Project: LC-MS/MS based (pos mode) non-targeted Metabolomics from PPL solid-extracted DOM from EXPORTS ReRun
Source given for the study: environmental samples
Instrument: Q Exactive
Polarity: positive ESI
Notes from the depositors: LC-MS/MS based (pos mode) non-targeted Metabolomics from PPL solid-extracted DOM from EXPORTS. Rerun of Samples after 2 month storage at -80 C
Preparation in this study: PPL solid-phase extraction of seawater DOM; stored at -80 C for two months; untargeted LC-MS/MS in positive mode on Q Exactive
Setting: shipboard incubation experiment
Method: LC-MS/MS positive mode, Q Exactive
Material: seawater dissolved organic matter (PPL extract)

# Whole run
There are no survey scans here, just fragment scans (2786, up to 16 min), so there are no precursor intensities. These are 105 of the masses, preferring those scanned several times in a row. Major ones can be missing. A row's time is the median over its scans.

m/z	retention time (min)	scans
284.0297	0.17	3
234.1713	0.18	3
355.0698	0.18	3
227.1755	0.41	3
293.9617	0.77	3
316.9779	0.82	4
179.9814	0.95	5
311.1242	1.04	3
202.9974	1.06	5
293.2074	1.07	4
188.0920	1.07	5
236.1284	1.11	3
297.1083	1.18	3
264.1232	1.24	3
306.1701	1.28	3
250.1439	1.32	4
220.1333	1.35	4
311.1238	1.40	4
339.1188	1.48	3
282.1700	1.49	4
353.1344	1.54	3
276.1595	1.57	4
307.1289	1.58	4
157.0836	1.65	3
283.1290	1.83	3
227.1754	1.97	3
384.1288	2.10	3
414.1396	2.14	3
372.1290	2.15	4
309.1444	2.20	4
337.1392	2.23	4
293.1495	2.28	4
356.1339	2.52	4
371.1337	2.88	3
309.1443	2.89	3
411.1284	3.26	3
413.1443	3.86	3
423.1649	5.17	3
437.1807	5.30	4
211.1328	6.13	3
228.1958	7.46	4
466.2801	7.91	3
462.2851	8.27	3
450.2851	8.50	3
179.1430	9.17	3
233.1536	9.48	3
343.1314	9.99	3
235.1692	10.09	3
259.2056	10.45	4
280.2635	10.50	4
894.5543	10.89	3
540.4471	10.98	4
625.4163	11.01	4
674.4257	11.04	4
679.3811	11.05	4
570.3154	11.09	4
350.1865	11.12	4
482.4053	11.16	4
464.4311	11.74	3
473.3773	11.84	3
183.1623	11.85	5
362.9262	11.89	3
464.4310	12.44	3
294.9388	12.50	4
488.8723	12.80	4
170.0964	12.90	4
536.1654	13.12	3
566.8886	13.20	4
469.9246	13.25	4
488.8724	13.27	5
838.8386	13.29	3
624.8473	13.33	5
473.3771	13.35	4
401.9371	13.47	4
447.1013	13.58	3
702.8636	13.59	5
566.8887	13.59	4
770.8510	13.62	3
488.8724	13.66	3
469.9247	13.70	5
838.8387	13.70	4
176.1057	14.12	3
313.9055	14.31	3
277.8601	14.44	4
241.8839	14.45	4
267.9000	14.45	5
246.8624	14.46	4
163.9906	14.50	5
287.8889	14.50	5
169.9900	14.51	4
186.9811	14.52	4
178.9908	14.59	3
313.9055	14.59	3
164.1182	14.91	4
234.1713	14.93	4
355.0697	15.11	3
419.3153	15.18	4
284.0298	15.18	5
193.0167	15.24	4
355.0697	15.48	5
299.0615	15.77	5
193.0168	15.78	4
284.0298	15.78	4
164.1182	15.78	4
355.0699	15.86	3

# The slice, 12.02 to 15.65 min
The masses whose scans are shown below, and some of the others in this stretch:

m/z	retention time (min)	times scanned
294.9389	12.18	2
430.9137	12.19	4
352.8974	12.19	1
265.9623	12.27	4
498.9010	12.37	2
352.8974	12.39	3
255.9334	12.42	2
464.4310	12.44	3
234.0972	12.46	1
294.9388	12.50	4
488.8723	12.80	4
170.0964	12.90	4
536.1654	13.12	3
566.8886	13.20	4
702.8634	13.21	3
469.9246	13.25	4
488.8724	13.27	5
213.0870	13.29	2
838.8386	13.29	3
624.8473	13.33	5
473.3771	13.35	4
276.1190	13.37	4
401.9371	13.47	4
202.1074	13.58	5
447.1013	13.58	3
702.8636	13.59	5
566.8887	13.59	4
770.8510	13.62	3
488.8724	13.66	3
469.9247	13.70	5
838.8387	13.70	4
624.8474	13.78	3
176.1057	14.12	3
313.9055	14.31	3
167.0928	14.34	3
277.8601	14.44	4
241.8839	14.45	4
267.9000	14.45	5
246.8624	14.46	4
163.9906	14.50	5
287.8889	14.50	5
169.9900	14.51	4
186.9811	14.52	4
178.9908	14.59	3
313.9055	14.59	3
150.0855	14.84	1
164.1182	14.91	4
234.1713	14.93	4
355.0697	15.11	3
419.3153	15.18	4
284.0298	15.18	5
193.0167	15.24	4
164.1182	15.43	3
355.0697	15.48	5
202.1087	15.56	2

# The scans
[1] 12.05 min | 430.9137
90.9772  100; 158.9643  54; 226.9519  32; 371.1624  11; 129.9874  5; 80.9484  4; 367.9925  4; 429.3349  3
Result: Reads as salt cluster ion.

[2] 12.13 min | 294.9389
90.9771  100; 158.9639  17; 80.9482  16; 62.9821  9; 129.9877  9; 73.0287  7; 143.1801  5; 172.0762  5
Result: Reads as salt cluster ion.

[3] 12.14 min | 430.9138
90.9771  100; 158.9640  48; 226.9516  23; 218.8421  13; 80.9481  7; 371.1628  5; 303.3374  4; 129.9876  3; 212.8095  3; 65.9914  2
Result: Reads as salt cluster ion.

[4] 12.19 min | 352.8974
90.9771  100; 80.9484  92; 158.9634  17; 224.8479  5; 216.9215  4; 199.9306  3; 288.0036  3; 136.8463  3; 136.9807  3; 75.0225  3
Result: Reads as inorganic or metal-containing ion.

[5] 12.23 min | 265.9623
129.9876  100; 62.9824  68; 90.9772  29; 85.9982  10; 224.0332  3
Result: Reads as inorganic or metal-containing ion.

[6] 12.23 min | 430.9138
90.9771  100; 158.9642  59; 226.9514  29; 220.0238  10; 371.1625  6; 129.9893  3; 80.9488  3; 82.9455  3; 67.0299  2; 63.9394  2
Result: Reads as salt cluster ion.

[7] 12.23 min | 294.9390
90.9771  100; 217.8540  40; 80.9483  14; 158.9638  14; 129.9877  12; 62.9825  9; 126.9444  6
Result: Reads as salt cluster ion.

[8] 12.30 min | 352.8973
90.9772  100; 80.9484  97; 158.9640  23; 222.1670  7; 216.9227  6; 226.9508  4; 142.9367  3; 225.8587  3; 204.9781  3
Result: Reads as inorganic or metal-containing ion.

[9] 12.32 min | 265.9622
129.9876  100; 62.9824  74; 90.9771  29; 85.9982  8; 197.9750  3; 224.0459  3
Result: Reads as inorganic or metal-containing ion.

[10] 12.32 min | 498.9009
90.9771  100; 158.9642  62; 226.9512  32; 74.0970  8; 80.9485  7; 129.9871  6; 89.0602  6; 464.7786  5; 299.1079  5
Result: Reads as salt cluster ion.

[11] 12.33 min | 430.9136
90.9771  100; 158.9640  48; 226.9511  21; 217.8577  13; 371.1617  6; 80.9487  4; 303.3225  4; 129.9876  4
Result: Reads as salt cluster ion.

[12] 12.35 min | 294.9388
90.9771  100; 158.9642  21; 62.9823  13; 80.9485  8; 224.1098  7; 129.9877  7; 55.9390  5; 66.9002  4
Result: Reads as salt cluster ion.

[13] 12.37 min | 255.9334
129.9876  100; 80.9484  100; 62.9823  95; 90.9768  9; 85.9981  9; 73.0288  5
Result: Reads as inorganic or metal-containing ion.

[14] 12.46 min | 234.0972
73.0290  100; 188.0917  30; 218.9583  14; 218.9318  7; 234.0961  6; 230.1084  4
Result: C9H16NO6+; most likely C9H15NO6 as [M+H]+. No structure assigned.
Peak assignments:
- m/z 73.0290 C3H5O2+ (C6H11NO4 lost)
- m/z 188.0917 C8H14NO4+ (CH2O2 lost)
- m/z 234.0961 precursor

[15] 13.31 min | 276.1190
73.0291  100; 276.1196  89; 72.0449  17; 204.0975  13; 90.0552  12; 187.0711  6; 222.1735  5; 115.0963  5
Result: Ion formula C10H18N3O6+; adduct and structure open.
Peak assignments:
- m/z 72.0449 C3H6NO+
- m/z 73.0291 C3H5O2+
- m/z 90.0552 C3H8NO2+ (C7H10N2O4 lost)
- m/z 187.0711 C7H11N2O4+ (C3H7NO2 lost)
- m/z 204.0975 C7H14N3O4+ (C3H4O2 lost)
- m/z 276.1196 precursor

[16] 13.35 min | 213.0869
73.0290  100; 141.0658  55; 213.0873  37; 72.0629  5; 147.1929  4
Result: C9H13N2O4+; most likely C9H12N2O4 as [M+H]+. No structure assigned.
Peak assignments:
- m/z 73.0290 C3H5O2+ (C6H8N2O2 lost)
- m/z 141.0658 C6H9N2O2+ (C3H4O2 lost)
- m/z 213.0873 precursor

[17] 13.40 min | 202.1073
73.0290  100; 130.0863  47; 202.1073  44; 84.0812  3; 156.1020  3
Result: Ion formula C9H16NO4+; adduct and structure open. Class: Carboxylic acids and derivatives.
Peak assignments:
- m/z 73.0290 C3H5O2+ (C6H11NO2 lost)
- m/z 130.0863 C6H12NO2+ (C3H4O2 lost)
- m/z 202.1073 precursor

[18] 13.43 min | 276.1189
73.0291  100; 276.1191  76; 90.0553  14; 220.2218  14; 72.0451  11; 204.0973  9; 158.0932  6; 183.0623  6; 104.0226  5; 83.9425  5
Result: Ion formula C10H18N3O6+; adduct and structure open.
Peak assignments:
- m/z 72.0451 C3H6NO+
- m/z 73.0291 C3H5O2+
- m/z 90.0553 C3H8NO2+ (C7H10N2O4 lost)
- m/z 158.0932 C6H12N3O2+ (C4H6O4 lost)
- m/z 183.0623 C4H11N2O6+ (C6H7N lost)
- m/z 276.1191 precursor

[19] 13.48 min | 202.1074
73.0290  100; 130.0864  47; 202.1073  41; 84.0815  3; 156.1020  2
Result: Ion formula C9H16NO4+; adduct and structure open. Class: Carboxylic acids and derivatives.
Peak assignments:
- m/z 73.0290 C3H5O2+ (C6H11NO2 lost)
- m/z 130.0864 C6H12NO2+ (C3H4O2 lost)
- m/z 202.1073 precursor

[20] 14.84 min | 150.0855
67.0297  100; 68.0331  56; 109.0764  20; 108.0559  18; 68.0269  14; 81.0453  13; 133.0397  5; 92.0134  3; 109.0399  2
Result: No confident match or formula.

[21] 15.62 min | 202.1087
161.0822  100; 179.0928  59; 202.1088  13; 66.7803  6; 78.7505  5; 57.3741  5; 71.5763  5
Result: Best ion formula, uncertain: C10H12N5+.
Peak assignments:
- m/z 161.0822 C8H9N4+ (C2H3N lost)
- m/z 202.1088 precursor

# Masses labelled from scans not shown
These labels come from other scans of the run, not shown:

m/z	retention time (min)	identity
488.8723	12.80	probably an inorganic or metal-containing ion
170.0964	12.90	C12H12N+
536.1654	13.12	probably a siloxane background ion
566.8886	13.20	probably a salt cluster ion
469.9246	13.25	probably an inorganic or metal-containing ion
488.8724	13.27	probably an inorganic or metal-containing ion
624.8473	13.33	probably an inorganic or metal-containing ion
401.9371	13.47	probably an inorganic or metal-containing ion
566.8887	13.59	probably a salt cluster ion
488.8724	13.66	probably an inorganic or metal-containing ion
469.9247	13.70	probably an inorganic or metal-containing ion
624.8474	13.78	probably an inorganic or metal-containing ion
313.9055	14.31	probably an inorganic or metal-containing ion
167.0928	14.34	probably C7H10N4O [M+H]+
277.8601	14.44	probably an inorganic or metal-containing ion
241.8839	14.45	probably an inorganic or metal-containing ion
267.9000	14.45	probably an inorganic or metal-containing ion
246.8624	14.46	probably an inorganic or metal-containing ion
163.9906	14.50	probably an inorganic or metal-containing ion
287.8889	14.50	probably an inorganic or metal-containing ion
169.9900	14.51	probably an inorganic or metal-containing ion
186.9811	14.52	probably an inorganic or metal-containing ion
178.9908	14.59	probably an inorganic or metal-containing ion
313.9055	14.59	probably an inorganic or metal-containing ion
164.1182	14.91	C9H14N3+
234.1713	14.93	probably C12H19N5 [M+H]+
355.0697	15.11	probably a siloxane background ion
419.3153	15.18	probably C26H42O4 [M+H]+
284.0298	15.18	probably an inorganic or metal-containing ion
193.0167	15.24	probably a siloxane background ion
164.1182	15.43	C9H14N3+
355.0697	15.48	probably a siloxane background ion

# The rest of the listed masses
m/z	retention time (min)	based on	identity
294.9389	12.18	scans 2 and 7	probably a salt cluster ion
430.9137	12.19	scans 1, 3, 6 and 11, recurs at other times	probably a salt cluster ion (perhaps background, or a peak's tail)
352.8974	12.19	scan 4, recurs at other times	probably an inorganic or metal-containing ion (perhaps background, or a peak's tail)
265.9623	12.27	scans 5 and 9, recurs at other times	probably an inorganic or metal-containing ion (perhaps background, or a peak's tail)
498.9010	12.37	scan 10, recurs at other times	probably a salt cluster ion (perhaps background, or a peak's tail)
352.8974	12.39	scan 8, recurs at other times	probably an inorganic or metal-containing ion (perhaps background, or a peak's tail)
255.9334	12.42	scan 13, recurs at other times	probably an inorganic or metal-containing ion (perhaps background, or a peak's tail)
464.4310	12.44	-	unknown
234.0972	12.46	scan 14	probably C9H15NO6 [M+H]+
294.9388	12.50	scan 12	probably a salt cluster ion
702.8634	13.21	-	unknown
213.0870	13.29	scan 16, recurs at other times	probably C9H12N2O4 [M+H]+ (perhaps background, or a peak's tail)
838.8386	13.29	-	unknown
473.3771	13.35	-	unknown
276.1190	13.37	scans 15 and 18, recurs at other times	C10H18N3O6+ (perhaps background, or a peak's tail)
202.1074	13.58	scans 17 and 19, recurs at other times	C9H16NO4+ (perhaps background, or a peak's tail)
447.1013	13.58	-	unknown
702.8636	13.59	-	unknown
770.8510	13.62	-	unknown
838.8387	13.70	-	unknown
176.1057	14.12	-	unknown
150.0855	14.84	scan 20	unknown
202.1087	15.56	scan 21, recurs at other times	tentatively C10H12N5+ (perhaps background, or a peak's tail)